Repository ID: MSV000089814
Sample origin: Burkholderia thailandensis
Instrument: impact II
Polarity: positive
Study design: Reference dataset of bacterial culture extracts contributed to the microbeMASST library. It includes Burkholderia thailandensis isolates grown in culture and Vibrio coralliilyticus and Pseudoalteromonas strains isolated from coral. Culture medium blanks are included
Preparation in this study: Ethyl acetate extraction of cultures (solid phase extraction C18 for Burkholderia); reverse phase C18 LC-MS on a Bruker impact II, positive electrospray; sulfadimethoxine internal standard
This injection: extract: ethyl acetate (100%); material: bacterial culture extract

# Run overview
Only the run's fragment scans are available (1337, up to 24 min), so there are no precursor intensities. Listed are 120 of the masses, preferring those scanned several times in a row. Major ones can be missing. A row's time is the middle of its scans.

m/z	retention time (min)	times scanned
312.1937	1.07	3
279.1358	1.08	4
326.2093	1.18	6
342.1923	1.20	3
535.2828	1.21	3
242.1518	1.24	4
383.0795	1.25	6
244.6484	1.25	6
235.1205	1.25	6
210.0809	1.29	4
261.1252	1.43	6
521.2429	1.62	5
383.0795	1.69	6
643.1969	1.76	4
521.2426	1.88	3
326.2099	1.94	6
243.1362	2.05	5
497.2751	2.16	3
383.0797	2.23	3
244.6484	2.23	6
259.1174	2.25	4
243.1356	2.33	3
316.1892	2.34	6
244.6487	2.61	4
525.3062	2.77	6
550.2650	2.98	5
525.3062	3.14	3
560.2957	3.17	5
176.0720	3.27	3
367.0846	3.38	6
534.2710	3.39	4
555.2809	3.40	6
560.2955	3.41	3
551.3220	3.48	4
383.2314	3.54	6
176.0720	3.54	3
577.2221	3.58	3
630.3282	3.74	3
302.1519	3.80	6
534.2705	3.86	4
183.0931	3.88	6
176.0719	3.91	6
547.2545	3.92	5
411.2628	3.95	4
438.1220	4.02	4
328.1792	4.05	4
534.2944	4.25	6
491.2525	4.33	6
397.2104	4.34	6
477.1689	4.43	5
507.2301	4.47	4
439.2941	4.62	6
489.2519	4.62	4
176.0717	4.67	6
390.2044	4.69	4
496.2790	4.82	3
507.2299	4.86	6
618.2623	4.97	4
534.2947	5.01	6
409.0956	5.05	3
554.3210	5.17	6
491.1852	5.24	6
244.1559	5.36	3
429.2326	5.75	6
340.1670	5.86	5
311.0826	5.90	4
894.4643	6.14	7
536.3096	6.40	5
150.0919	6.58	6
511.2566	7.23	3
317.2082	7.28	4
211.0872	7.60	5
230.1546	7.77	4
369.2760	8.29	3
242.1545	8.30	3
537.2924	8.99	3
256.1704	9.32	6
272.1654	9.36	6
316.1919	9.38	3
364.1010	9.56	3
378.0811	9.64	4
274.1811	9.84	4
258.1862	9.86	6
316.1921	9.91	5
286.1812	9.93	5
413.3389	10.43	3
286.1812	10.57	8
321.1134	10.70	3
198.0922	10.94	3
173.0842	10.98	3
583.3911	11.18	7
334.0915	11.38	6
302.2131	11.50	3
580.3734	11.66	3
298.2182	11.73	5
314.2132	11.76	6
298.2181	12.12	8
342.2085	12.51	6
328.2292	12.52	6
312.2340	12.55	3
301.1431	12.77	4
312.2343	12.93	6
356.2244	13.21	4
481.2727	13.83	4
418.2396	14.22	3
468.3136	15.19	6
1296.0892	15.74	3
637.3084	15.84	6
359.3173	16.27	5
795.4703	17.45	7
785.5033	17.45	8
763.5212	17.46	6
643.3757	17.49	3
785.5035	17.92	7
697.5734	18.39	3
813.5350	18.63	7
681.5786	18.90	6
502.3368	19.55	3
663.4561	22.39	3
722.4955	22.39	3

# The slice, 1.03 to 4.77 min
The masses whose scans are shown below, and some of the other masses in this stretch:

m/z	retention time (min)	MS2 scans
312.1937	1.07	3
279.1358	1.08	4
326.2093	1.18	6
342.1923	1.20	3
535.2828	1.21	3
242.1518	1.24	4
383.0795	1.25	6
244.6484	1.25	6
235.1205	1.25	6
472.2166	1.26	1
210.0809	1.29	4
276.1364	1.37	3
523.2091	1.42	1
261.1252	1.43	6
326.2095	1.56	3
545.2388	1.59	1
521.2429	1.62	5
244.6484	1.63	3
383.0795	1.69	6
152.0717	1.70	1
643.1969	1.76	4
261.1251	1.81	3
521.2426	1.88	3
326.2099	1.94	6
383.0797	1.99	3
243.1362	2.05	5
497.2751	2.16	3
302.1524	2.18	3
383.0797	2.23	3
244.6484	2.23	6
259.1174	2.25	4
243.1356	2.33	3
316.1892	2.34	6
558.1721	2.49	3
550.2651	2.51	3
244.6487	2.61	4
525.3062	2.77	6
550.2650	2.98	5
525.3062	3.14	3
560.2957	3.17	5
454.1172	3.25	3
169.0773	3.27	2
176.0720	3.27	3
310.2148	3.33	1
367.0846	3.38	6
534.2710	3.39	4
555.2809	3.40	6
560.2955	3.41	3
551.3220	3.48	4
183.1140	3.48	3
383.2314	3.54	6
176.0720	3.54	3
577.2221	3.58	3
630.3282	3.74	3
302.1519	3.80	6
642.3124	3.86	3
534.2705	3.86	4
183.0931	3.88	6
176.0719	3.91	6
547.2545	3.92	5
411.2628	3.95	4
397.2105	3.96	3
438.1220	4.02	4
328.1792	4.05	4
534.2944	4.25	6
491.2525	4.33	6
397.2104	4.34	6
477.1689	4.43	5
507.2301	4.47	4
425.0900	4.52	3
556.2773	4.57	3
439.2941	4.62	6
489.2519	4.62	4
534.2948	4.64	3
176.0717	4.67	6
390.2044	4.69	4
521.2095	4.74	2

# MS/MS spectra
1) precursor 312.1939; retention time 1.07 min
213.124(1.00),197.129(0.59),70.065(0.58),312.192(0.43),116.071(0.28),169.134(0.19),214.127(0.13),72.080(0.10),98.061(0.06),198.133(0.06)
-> Neutral formula C15H25N3O4 ([M+H]+); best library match Val-pro-pro, SMILES CC(C)C(N)C(=O)N1CCCC1C(=O)N1CCCC1C(=O)O.
Fragment ions:
  70.065 C4H8N+ pyrrolinium (proline/pyrrolidine immonium)
  72.080 C4H10N+ valine immonium
  116.071 C5H10NO2+ (piece *N1CCCC1C(=O)O)
  169.134 C9H17N2O+ (piece *C1CCCN1C(=O)C(N)C(C)C)
  197.129 C10H17N2O2+ (piece *C(=O)C1CCCN1C(=O)C(N)C(C)C)
  213.124 C10H17N2O3+ (piece *N1CCCC1C(=O)N1CCCC1C(=O)O)
  312.192 C15H26N3O4+ precursor

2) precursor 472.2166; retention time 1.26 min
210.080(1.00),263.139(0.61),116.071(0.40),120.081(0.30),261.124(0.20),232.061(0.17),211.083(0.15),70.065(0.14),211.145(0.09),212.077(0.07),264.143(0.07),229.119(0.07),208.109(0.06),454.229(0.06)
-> Fragments with one fitting formula: 120.081 C8H10N+, 116.071 C5H10NO2+, 70.065 C4H8N+.

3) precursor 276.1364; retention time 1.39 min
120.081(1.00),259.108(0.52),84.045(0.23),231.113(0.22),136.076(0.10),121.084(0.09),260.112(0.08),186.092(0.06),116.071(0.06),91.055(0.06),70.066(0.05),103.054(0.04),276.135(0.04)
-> Composition C14H18N3O3+; not identified further. Class: Carboxylic acids and derivatives.
Fragment ions:
  70.066 C4H8N+
  84.045 C4H6NO+
  91.055 C7H7+
  103.054 C8H7+
  116.071 C5H10NO2+
  120.081 C8H10N+
  136.076 C8H10NO+
  186.092 C12H12NO+
  231.113 C13H15N2O2+
  259.108 C14H15N2O3+
  276.135 C14H18N3O3+ precursor

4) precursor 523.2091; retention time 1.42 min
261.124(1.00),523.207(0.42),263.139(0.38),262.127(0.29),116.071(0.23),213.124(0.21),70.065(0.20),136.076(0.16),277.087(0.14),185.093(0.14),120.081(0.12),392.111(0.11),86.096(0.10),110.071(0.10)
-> Fragments with one fitting formula: 120.081 C8H10N+, 116.071 C5H10NO2+, 86.096 C5H12N+, 70.065 C4H8N+.

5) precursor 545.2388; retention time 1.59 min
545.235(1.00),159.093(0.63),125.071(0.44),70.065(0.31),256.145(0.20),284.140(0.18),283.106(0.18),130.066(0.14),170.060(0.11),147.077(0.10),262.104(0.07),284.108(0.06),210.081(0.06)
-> Composition C25H33N6O8+; not identified further. Class: Polypeptides.
Fragment ions:
  70.065 C4H8N+
  125.071 C6H9N2O+
  130.066 C9H8N+
  147.077 C5H11N2O3+
  159.093 C10H11N2+
  170.060 C11H8NO+
  256.145 C15H18N3O+
  262.104 C9H16N3O6+
  284.140 C16H18N3O2+
  545.235 C25H33N6O8+ precursor

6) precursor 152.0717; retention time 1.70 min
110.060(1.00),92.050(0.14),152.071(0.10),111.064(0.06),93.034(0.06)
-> Ion C8H10NO2+, likely [M+H]+ of C8H9NO2; structure open.
Candidates for C8H9NO2 [M+H]+, with the chance of each:
  0.43 Acetaminophen, CC(=O)Nc1ccc(O)cc1
  0.18 2-Acetamidophenol, CC(=O)Nc1ccccc1O
  0.39 none of these
Fragment ions:
  92.050 C6H6N+
  93.034 C6H5O+
  110.060 C6H8NO+
  152.071 C8H10NO2+ precursor

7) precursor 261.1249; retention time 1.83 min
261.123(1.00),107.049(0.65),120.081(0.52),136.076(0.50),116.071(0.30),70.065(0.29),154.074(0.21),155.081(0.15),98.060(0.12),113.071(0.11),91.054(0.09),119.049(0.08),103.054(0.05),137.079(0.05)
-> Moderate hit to cyclo(tyrosyl-prolyl), O=C1C(Cc2ccc(O)cc2)N=C(O)C2CCCN12; C14H16N2O3 as [M+H]+. The formula is firmer than the structure. Compound class: Organic acids and derivatives > Carboxylic acids and derivatives.
Fragment ions:
  70.065 C4H8N+
  91.054 C7H7+
  98.060 C5H8NO+
  107.049 C7H7O+
  113.071 C5H9N2O+
  119.049 C8H7O+
  136.076 C8H10NO+
  155.081 C7H11N2O2+
  261.123 C14H17N2O3+ precursor

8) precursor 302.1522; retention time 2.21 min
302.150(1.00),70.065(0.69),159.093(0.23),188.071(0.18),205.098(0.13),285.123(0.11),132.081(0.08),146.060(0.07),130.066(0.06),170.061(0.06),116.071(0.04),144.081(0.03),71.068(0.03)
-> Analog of Leu-Trp (CC(C)CC(N)C(=O)NC(Cc1c[nH]c2ccccc12)C(=O)O); mass difference -16.0313, -CH4. Likely C16H19N3O3, observed as [M+H]+. The link is tentative.
Fragment ions:
  70.065 C4H8N+
  116.071 C5H10NO2+
  130.066 C9H8N+
  132.081 C9H10N+
  144.081 C10H10N+
  146.060 C9H8NO+
  159.093 C10H11N2+
  170.061 C11H8NO+
  188.071 C11H10NO2+
  205.098 C11H13N2O2+
  285.123 C16H17N2O3+
  302.150 C16H20N3O3+ precursor

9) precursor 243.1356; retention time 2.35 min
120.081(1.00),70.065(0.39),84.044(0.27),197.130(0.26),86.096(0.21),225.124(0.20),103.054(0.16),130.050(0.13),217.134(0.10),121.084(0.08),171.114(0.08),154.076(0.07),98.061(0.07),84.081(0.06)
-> Ion C11H19N2O4+, likely [M+H]+ of C11H18N2O4; structure open. Class: Carboxylic acids and derivatives.
Candidates for C11H18N2O4 [M+H]+, with the chance of each:
  0.13 CC(C)CC1NC(=O)C(CCC(=O)O)NC1=O
  0.87 none of these
Fragment ions:
  70.065 C4H8N+
  84.044 C4H6NO+
  84.081 C5H10N+
  86.096 C5H12N+
  98.061 C5H8NO+
  103.054 C8H7+
  120.081 C8H10N+
  130.050 C5H8NO3+
  171.114 C8H15N2O2+
  197.130 C10H17N2O2+
  225.124 C11H17N2O3+

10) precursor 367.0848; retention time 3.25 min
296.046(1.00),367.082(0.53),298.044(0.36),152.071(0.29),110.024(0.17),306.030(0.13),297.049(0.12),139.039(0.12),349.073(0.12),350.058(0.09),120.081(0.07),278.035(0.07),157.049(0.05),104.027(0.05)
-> Ion C14H21Cl2N2O5+, likely [M+H]+ of C14H20Cl2N2O5; structure open.
Candidates for C14H20Cl2N2O5 [M+H]+, with the chance of each:
  0.47 CC(N)C(=O)NC1C2CC(O)CC(O)=C2C(=O)OC1(C)C(Cl)Cl
  0.18 CC(N)C(=O)NC1C2C(=C(O)CCC2O)C(=O)OC1(C)C(Cl)Cl
  0.35 none of these
Fragment ions:
  104.027 C4H7ClN+
  110.024 C5H4NO2+
  120.081 C8H10N+
  139.039 C7H7O3+
  152.071 C8H10NO2+
  157.049 C7H9O4+
  278.035 C11H14Cl2NO3+
  296.046 C11H16Cl2NO4+
  306.030 C12H14Cl2NO4+
  349.073 C14H19Cl2N2O4+
  350.058 C14H18Cl2NO5+
  367.082 C14H21Cl2N2O5+ precursor

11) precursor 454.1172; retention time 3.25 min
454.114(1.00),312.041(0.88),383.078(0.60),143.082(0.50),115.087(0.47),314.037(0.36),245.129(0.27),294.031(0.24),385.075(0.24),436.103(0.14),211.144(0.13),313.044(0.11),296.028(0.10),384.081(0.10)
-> Ion C17H26Cl2N3O7+, likely [M+H]+ of C17H25Cl2N3O7; structure open.
Candidates for C17H25Cl2N3O7 [M+H]+, with the chance of each:
  0.09 CC(N)C(=O)NC(C)C(=O)NC1C2C(=C(O)OC1(C)C(Cl)Cl)C(=O)CC(O)C2O (in silico)
  0.08 CC(N)C(=O)CC(NC1C2C(C(=O)CC(O)C2O)C(=O)OC1(C)C(Cl)Cl)C(N)=O
  0.83 none of these
Fragment ions:
  115.087 C5H11N2O+
  143.082 C6H11N2O2+
  211.144 C11H19N2O2+
  294.031 C11H14Cl2NO4+
  312.041 C11H16Cl2NO5+
  314.037 C14H14Cl2NO3+
  383.078 C14H21Cl2N2O6+
  436.103 C17H24Cl2N3O6+
  454.114 C17H26Cl2N3O7+ precursor

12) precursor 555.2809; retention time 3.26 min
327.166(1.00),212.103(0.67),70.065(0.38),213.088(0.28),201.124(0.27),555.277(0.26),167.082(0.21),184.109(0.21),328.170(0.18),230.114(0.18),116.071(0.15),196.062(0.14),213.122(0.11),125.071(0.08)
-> Ion C24H39N6O9+, likely [M+H]+ of C24H38N6O9; structure open. Class: Polypeptides.
Candidates for C24H38N6O9 [M+H]+, with the chance of each:
  0.19 CCC(C)C(NC(=O)C(N)CC(=O)O)C(=O)N1CCCC1C(=O)NC(CC(N)=O)C(=O)N1CCCC1C(=O)O (in silico)
  0.81 none of these
Fragment ions:
  70.065 C4H8N+
  116.071 C5H10NO2+
  125.071 C6H9N2O+
  167.082 C8H11N2O2+
  184.109 C8H14N3O2+
  201.124 C9H17N2O3+
  212.103 C9H14N3O3+
  230.114 C9H16N3O4+
  555.277 C24H39N6O9+ precursor

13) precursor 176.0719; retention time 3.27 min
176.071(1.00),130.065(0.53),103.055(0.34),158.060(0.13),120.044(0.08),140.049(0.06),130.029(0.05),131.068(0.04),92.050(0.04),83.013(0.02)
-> Ion C10H10NO2+, likely [M+H]+ of C10H9NO2; structure open. Class: Quinolines and derivatives.
Candidates for C10H9NO2 [M+H]+, with the chance of each:
  0.35 4-hydroxy-3-methyl-1H-quinolin-2-one, Cc1c(O)c2ccccc2[nH]c1=O
  0.03 7-hydroxy-8-methyl-1H-quinolin-2-one, Cc1c(O)ccc2ccc(=O)[nH]c12
  0.62 none of these
Fragment ions:
  83.013 C4H3O2+
  92.050 C6H6N+
  103.055 C8H7+
  120.044 C7H6NO+
  130.065 C9H8N+
  140.049 C10H6N+
  158.060 C10H8NO+
  176.071 C10H10NO2+ precursor

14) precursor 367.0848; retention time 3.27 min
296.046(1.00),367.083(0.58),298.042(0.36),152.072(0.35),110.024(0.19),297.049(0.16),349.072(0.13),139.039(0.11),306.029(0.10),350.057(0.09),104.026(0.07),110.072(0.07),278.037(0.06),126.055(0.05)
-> Ion C14H21Cl2N2O5+, likely [M+H]+ of C14H20Cl2N2O5; structure open.
Candidates for C14H20Cl2N2O5 [M+H]+, with the chance of each:
  0.47 CC(N)C(=O)NC1C2CC(O)CC(O)=C2C(=O)OC1(C)C(Cl)Cl
  0.18 CC(N)C(=O)NC1C2C(=C(O)CCC2O)C(=O)OC1(C)C(Cl)Cl
  0.35 none of these
Fragment ions:
  104.026 C4H7ClN+
  110.024 C5H4NO2+
  126.055 C6H8NO2+
  139.039 C7H7O3+
  152.072 C8H10NO2+
  296.046 C11H16Cl2NO4+
  306.029 C12H14Cl2NO4+
  349.072 C14H19Cl2N2O4+
  350.057 C14H18Cl2NO5+
  367.083 C14H21Cl2N2O5+ precursor

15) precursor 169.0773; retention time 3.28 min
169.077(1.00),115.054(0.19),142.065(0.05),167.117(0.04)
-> [M+H]+ of C11H8N2; a weak lead is Norharman, c1ccc2c(c1)[nH]c1cnccc12 or something close to it. Class: Indoles and derivatives.
Candidates for C11H8N2 [M+H]+, with the chance of each:
  0.44 Norharman, c1ccc2c(c1)[nH]c1cnccc12
  0.04 5-Carboline, c1ccc2c(c1)[nH]c1ccncc12
  0.52 none of these
Fragment ions:
  115.054 C9H7+
  142.065 C10H8N+
  169.077 C11H9N2+ precursor

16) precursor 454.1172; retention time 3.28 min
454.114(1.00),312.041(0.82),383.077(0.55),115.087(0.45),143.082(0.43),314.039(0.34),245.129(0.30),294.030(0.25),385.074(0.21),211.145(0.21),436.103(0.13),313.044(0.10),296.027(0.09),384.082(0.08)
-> Ion C17H26Cl2N3O7+, likely [M+H]+ of C17H25Cl2N3O7; structure open.
Candidates for C17H25Cl2N3O7 [M+H]+, with the chance of each:
  0.13 CC(N)C(=O)CC(NC1C2C(C(=O)CC(O)C2O)C(=O)OC1(C)C(Cl)Cl)C(N)=O
  0.09 CC(N)C(=O)NC(C)C(=O)NC1C2C(=C(O)OC1(C)C(Cl)Cl)C(=O)CC(O)C2O (in silico)
  0.78 none of these
Fragment ions:
  115.087 C5H11N2O+
  143.082 C6H11N2O2+
  211.145 C11H19N2O2+
  294.030 C11H14Cl2NO4+
  296.027 C8H11ClN3O7+
  312.041 C11H16Cl2NO5+
  383.077 C14H21Cl2N2O6+
  436.103 C17H24Cl2N3O6+
  454.114 C17H26Cl2N3O7+ precursor

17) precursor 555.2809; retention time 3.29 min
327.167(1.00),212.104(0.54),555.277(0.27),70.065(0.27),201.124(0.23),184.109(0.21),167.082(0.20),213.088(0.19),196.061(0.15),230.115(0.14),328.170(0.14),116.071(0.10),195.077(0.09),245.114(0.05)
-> Ion C24H39N6O9+, likely [M+H]+ of C24H38N6O9; structure open. Class: Polypeptides.
Candidates for C24H38N6O9 [M+H]+, with the chance of each:
  0.07 CCC(C)C(NC(=O)C(N)CC(=O)O)C(=O)N1CCCC1C(=O)NC(CC(N)=O)C(=O)N1CCCC1C(=O)O (in silico)
  0.03 CC(C)CC(NC(=O)C(N)CC(=O)O)C(=O)N1CCCC1C(=O)NC(CC(N)=O)C(=O)N1CCCC1C(=O)O (in silico)
  0.90 none of these
Fragment ions:
  70.065 C4H8N+
  116.071 C5H10NO2+
  167.082 C8H11N2O2+
  184.109 C8H14N3O2+
  195.077 C9H11N2O3+
  201.124 C9H17N2O3+
  212.104 C9H14N3O3+
  555.277 C24H39N6O9+ precursor

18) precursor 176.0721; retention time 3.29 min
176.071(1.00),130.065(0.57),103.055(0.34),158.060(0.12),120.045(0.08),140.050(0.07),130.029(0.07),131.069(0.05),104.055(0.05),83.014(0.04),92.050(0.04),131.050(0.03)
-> Ion C10H10NO2+, likely [M+H]+ of C10H9NO2; structure open. Class: Quinolines and derivatives.
Candidates for C10H9NO2 [M+H]+, with the chance of each:
  0.35 4-hydroxy-3-methyl-1H-quinolin-2-one, Cc1c(O)c2ccccc2[nH]c1=O
  0.03 7-hydroxy-8-methyl-1H-quinolin-2-one, Cc1c(O)ccc2ccc(=O)[nH]c12
  0.62 none of these
Fragment ions:
  83.014 C4H3O2+
  92.050 C6H6N+
  103.055 C8H7+
  120.045 C7H6NO+
  130.065 C9H8N+
  131.050 C9H7O+
  140.050 C10H6N+
  158.060 C10H8NO+
  176.071 C10H10NO2+ precursor

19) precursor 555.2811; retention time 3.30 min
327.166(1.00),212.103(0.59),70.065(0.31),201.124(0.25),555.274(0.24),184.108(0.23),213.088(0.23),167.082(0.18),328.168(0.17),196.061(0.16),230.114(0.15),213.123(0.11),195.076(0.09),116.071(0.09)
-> Ion C24H39N6O9+, likely [M+H]+ of C24H38N6O9; structure open.
Candidates for C24H38N6O9 [M+H]+, with the chance of each:
  0.07 CCC(C)C(NC(=O)C(N)CC(=O)O)C(=O)N1CCCC1C(=O)NC(CC(N)=O)C(=O)N1CCCC1C(=O)O (in silico)
  0.03 CC(C)CC(NC(=O)C(N)CC(=O)O)C(=O)N1CCCC1C(=O)NC(CC(N)=O)C(=O)N1CCCC1C(=O)O (in silico)
  0.90 none of these
Fragment ions:
  70.065 C4H8N+
  116.071 C5H10NO2+
  167.082 C8H11N2O2+
  184.108 C8H14N3O2+
  195.076 C9H11N2O3+
  201.124 C9H17N2O3+
  212.103 C9H14N3O3+
  213.123 C10H17N2O3+
  230.114 C9H16N3O4+
  555.274 C24H39N6O9+ precursor

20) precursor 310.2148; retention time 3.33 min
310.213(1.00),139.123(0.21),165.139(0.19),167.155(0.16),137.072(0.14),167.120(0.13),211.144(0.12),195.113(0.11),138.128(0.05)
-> Composition C16H28N3O3+; not identified further.
Fragment ions:
  137.072 C7H9N2O+
  138.128 C9H16N+
  139.123 C8H15N2+
  165.139 C10H17N2+
  167.155 C10H19N2+
  195.113 C10H15N2O2+
  211.144 C11H19N2O2+
  310.213 C16H28N3O3+ precursor

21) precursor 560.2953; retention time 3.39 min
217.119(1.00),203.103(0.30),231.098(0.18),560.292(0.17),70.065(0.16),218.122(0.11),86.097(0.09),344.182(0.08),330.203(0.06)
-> Ion C24H42N5O10+, likely [M+H]+ of C24H41N5O10; structure open. Class: Polypeptides.
Candidates for C24H41N5O10 [M+H]+, with the chance of each:
  0.12 CCC(C)C(NC(=O)C(CCC(=O)O)NC(=O)C(N)C(C)O)C(=O)N1CCCC1C(=O)NC(C(=O)O)C(C)O (in silico)
  0.07 CC(C)CC(NC(=O)C(CCC(=O)O)NC(=O)C(N)C(C)O)C(=O)N1CCCC1C(=O)NC(C(=O)O)C(C)O (in silico)
  0.81 none of these
Fragment ions:
  70.065 C4H8N+
  86.097 C5H12N+
  203.103 C8H15N2O4+
  217.119 C9H17N2O4+
  231.098 C9H15N2O5+
  330.203 C15H28N3O5+
  344.182 C15H26N3O6+
  560.292 C24H42N5O10+ precursor

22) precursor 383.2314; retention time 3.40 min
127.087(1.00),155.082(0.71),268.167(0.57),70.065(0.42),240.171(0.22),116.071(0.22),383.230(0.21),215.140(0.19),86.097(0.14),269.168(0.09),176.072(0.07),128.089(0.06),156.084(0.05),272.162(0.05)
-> Ion C18H31N4O5+, likely [M+H]+ of C18H30N4O5; structure open.
Candidates for C18H30N4O5 [M+H]+, with the chance of each:
  0.21 CCC(C)C(NC(=O)C1CCCN1C(=O)CN)C(=O)N1CCCC1C(=O)O
  0.08 CC(C)CC(NC(=O)C1CCCN1C(=O)CN)C(=O)N1CCCC1C(=O)O (in silico)
  0.71 none of these
Fragment ions:
  70.065 C4H8N+
  86.097 C5H12N+
  116.071 C5H10NO2+
  127.087 C6H11N2O+
  155.082 C7H11N2O2+
  215.140 C10H19N2O3+
  240.171 C12H22N3O2+
  268.167 C13H22N3O3+
  272.162 C12H22N3O4+
  383.230 C18H31N4O5+ precursor

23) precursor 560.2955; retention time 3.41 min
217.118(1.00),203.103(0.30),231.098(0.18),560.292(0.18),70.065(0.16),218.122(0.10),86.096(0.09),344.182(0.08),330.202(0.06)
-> Ion C24H42N5O10+, likely [M+H]+ of C24H41N5O10; structure open. Class: Polypeptides.
Candidates for C24H41N5O10 [M+H]+, with the chance of each:
  0.12 CCC(C)C(NC(=O)C(CCC(=O)O)NC(=O)C(N)C(C)O)C(=O)N1CCCC1C(=O)NC(C(=O)O)C(C)O (in silico)
  0.07 CC(C)CC(NC(=O)C(CCC(=O)O)NC(=O)C(N)C(C)O)C(=O)N1CCCC1C(=O)NC(C(=O)O)C(C)O (in silico)
  0.81 none of these
Fragment ions:
  70.065 C4H8N+
  86.096 C5H12N+
  203.103 C8H15N2O4+
  217.118 C9H17N2O4+
  231.098 C9H15N2O5+
  330.202 C15H28N3O5+
  344.182 C15H26N3O6+
  560.292 C24H42N5O10+ precursor

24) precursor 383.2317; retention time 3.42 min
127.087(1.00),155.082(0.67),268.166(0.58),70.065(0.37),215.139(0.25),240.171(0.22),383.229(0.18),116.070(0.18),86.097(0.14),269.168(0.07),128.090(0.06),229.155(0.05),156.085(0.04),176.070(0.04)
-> Ion C18H31N4O5+, likely [M+H]+ of C18H30N4O5; structure open. Class: Polypeptides.
Candidates for C18H30N4O5 [M+H]+, with the chance of each:
  0.21 CCC(C)C(NC(=O)C1CCCN1C(=O)CN)C(=O)N1CCCC1C(=O)O
  0.08 CC(C)CC(NC(=O)C1CCCN1C(=O)CN)C(=O)N1CCCC1C(=O)O (in silico)
  0.71 none of these
Fragment ions:
  70.065 C4H8N+
  86.097 C5H12N+
  116.070 C5H10NO2+
  127.087 C6H11N2O+
  155.082 C7H11N2O2+
  176.070 C10H10NO2+
  215.139 C10H19N2O3+
  229.155 C11H21N2O3+
  240.171 C12H22N3O2+
  268.166 C13H22N3O3+
  383.229 C18H31N4O5+ precursor

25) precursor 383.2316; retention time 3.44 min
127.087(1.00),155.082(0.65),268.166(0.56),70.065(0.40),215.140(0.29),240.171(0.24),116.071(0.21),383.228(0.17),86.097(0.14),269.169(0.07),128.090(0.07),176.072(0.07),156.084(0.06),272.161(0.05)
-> Ion C18H31N4O5+, likely [M+H]+ of C18H30N4O5; structure open.
Candidates for C18H30N4O5 [M+H]+, with the chance of each:
  0.21 CCC(C)C(NC(=O)C1CCCN1C(=O)CN)C(=O)N1CCCC1C(=O)O
  0.08 CC(C)CC(NC(=O)C1CCCN1C(=O)CN)C(=O)N1CCCC1C(=O)O (in silico)
  0.71 none of these
Fragment ions:
  70.065 C4H8N+
  86.097 C5H12N+
  116.071 C5H10NO2+
  127.087 C6H11N2O+
  155.082 C7H11N2O2+
  176.072 C10H10NO2+
  215.140 C10H19N2O3+
  240.171 C12H22N3O2+
  268.166 C13H22N3O3+
  272.161 C12H22N3O4+
  383.228 C18H31N4O5+ precursor

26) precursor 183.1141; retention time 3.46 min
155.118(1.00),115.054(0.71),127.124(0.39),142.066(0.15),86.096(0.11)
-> Composition C9H15N2O2+; not identified further.
Fragment ions:
  86.096 C5H12N+
  127.124 C7H15N2+
  155.118 C8H15N2O+

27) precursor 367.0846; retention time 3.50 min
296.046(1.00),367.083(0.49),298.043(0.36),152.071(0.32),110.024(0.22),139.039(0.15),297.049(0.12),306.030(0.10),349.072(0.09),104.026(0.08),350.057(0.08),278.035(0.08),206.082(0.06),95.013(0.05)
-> Ion C14H21Cl2N2O5+, likely [M+H]+ of C14H20Cl2N2O5; structure open.
Candidates for C14H20Cl2N2O5 [M+H]+, with the chance of each:
  0.47 CC(N)C(=O)NC1C2CC(O)CC(O)=C2C(=O)OC1(C)C(Cl)Cl
  0.18 CC(N)C(=O)NC1C2C(=C(O)CCC2O)C(=O)OC1(C)C(Cl)Cl
  0.35 none of these
Fragment ions:
  95.013 C5H3O2+
  104.026 C4H7ClN+
  110.024 C5H4NO2+
  139.039 C7H7O3+
  152.071 C8H10NO2+
  206.082 C11H12NO3+
  278.035 C11H14Cl2NO3+
  296.046 C11H16Cl2NO4+
  306.030 C12H14Cl2NO4+
  349.072 C14H19Cl2N2O4+
  350.057 C14H18Cl2NO5+
  367.083 C14H21Cl2N2O5+ precursor

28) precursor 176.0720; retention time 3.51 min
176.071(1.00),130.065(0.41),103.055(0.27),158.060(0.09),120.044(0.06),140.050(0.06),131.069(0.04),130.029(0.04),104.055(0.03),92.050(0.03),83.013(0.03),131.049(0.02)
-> Ion C10H10NO2+, likely [M+H]+ of C10H9NO2; structure open. Class: Quinolines and derivatives.
Candidates for C10H9NO2 [M+H]+, with the chance of each:
  0.35 4-hydroxy-3-methyl-1H-quinolin-2-one, Cc1c(O)c2ccccc2[nH]c1=O
  0.03 7-hydroxy-8-methyl-1H-quinolin-2-one, Cc1c(O)ccc2ccc(=O)[nH]c12
  0.62 none of these
Fragment ions:
  83.013 C4H3O2+
  92.050 C6H6N+
  103.055 C8H7+
  120.044 C7H6NO+
  130.065 C9H8N+
  131.049 C9H7O+
  140.050 C10H6N+
  158.060 C10H8NO+
  176.071 C10H10NO2+ precursor

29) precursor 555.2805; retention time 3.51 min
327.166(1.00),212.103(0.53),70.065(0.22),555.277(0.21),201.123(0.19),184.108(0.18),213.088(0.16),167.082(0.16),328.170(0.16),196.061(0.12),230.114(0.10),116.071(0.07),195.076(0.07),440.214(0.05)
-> Ion C24H39N6O9+, likely [M+H]+ of C24H38N6O9; structure open. Class: Polypeptides.
Candidates for C24H38N6O9 [M+H]+, with the chance of each:
  0.07 CCC(C)C(NC(=O)C(N)CC(=O)O)C(=O)N1CCCC1C(=O)NC(CC(N)=O)C(=O)N1CCCC1C(=O)O (in silico)
  0.03 CC(C)CC(NC(=O)C(N)CC(=O)O)C(=O)N1CCCC1C(=O)NC(CC(N)=O)C(=O)N1CCCC1C(=O)O (in silico)
  0.90 none of these
Fragment ions:
  70.065 C4H8N+
  116.071 C5H10NO2+
  167.082 C8H11N2O2+
  184.108 C8H14N3O2+
  195.076 C9H11N2O3+
  201.123 C9H17N2O3+
  212.103 C9H14N3O3+
  230.114 C9H16N3O4+
  440.214 C19H30N5O7+
  555.277 C24H39N6O9+ precursor

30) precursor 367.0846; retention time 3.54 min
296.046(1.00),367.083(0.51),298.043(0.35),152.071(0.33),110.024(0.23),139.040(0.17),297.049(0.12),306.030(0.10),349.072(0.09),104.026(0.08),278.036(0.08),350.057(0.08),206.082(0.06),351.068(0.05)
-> Ion C14H21Cl2N2O5+, likely [M+H]+ of C14H20Cl2N2O5; structure open.
Candidates for C14H20Cl2N2O5 [M+H]+, with the chance of each:
  0.47 CC(N)C(=O)NC1C2CC(O)CC(O)=C2C(=O)OC1(C)C(Cl)Cl
  0.18 CC(N)C(=O)NC1C2C(=C(O)CCC2O)C(=O)OC1(C)C(Cl)Cl
  0.35 none of these
Fragment ions:
  104.026 C4H7ClN+
  110.024 C5H4NO2+
  139.040 C7H7O3+
  152.071 C8H10NO2+
  206.082 C11H12NO3+
  278.036 C11H14Cl2NO3+
  296.046 C11H16Cl2NO4+
  306.030 C12H14Cl2NO4+
  349.072 C14H19Cl2N2O4+
  350.057 C14H18Cl2NO5+
  367.083 C14H21Cl2N2O5+ precursor

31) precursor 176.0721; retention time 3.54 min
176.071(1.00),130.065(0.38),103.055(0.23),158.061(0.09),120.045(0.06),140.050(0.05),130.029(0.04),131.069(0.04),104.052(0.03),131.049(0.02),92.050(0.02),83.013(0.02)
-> Ion C10H10NO2+, likely [M+H]+ of C10H9NO2; structure open. Class: Quinolines and derivatives.
Candidates for C10H9NO2 [M+H]+, with the chance of each:
  0.35 4-hydroxy-3-methyl-1H-quinolin-2-one, Cc1c(O)c2ccccc2[nH]c1=O
  0.03 7-hydroxy-8-methyl-1H-quinolin-2-one, Cc1c(O)ccc2ccc(=O)[nH]c12
  0.62 none of these
Fragment ions:
  83.013 C4H3O2+
  92.050 C6H6N+
  103.055 C8H7+
  120.045 C7H6NO+
  130.065 C9H8N+
  131.049 C9H7O+
  140.050 C10H6N+
  158.061 C10H8NO+
  176.071 C10H10NO2+ precursor

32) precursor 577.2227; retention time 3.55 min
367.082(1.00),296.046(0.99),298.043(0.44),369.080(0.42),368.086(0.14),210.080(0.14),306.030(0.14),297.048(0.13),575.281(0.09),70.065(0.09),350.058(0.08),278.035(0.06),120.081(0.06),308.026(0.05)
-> Fragments with one fitting formula: 120.081 C8H10N+, 70.065 C4H8N+.

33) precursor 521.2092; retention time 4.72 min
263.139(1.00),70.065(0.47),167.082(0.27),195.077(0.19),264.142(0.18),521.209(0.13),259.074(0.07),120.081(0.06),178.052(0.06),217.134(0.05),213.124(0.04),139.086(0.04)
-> Fragments with one fitting formula: 120.081 C8H10N+, 70.065 C4H8N+.

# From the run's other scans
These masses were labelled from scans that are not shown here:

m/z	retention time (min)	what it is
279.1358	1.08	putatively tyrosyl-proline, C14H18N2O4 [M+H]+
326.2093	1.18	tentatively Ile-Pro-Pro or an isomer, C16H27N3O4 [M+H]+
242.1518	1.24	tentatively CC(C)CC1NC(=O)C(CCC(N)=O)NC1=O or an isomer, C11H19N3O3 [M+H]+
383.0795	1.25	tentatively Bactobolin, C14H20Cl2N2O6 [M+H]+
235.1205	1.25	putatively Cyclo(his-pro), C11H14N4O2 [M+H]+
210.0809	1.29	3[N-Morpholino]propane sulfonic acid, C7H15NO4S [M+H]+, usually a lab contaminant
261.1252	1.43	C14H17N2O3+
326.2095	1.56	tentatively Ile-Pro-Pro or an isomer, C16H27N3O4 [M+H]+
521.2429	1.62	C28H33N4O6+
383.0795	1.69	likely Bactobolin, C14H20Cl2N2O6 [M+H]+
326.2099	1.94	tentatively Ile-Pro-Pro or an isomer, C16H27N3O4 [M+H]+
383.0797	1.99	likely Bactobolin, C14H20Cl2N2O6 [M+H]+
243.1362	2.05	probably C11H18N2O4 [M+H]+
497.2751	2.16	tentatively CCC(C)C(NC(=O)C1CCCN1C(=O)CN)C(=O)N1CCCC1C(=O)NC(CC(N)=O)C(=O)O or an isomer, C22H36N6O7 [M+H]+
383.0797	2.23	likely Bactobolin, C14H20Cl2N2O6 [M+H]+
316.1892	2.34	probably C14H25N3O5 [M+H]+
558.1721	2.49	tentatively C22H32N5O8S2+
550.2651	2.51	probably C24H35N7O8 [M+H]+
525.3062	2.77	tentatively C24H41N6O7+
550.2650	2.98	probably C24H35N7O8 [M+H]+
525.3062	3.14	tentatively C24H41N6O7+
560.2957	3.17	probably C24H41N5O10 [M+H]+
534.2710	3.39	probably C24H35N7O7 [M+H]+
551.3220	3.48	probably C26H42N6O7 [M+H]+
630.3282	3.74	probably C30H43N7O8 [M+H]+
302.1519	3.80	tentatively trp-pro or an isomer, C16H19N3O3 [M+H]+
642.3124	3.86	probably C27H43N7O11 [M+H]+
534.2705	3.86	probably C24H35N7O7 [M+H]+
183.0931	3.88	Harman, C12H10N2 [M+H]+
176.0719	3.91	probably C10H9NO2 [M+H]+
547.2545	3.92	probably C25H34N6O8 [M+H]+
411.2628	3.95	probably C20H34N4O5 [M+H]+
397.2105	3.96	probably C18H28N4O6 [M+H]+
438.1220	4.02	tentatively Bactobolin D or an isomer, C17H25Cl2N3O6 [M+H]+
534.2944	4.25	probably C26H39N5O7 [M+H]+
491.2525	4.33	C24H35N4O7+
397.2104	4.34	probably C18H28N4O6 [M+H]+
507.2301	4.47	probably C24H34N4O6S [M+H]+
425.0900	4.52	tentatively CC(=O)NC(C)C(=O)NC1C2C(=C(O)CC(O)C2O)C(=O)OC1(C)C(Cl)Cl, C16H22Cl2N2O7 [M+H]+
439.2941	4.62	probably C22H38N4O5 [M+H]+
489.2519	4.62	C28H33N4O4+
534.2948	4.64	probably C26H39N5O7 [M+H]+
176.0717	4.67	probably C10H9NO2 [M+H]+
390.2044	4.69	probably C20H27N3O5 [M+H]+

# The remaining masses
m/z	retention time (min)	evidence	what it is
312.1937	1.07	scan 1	putatively Val-pro-pro, C15H25N3O4 [M+H]+
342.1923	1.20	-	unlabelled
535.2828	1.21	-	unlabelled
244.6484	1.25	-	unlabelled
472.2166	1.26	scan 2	unlabelled
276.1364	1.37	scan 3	C14H18N3O3+
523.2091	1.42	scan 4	unlabelled
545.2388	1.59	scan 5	C25H33N6O8+
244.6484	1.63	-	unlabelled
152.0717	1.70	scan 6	probably C8H9NO2 [M+H]+
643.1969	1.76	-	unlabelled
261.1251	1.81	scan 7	tentatively cyclo(tyrosyl-prolyl) or an isomer, C14H16N2O3 [M+H]+
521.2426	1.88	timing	probably [2M+H]+ of the molecule that gives 261.1251 (tentatively cyclo(tyrosyl-prolyl) or an isomer)
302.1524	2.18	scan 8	probably C16H19N3O3 [M+H]+
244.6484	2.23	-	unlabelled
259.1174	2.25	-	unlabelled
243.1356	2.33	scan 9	probably C11H18N2O4 [M+H]+
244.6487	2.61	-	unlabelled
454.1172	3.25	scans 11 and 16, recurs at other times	probably C17H25Cl2N3O7 [M+H]+ (perhaps background, or a peak's tail)
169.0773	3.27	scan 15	tentatively Norharman or an isomer, C11H8N2 [M+H]+
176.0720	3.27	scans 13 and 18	probably C10H9NO2 [M+H]+
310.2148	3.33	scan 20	C16H28N3O3+
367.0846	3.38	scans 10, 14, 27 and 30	probably C14H20Cl2N2O5 [M+H]+
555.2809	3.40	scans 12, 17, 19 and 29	probably C24H38N6O9 [M+H]+
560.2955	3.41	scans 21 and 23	probably C24H41N5O10 [M+H]+
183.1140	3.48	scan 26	C9H15N2O2+
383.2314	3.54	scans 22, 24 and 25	probably C18H30N4O5 [M+H]+
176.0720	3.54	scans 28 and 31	probably C10H9NO2 [M+H]+
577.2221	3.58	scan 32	unlabelled
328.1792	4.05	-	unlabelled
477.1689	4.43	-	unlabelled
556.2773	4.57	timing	probably [M+Na]+ of the molecule that gives 534.2948 (C26H39N5O7)
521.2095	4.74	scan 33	unlabelled

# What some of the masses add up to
- At 1.81 min, 2 masses probably come from one molecule, tentatively cyclo(tyrosyl-prolyl) or an isomer (C14H16N2O3): 261.1251 [M+H]+ and 521.2426 [2M+H]+.
- At 4.64 min, 2 masses probably come from one molecule, C26H39N5O7: 534.2948 [M+H]+ and 556.2773 [M+Na]+.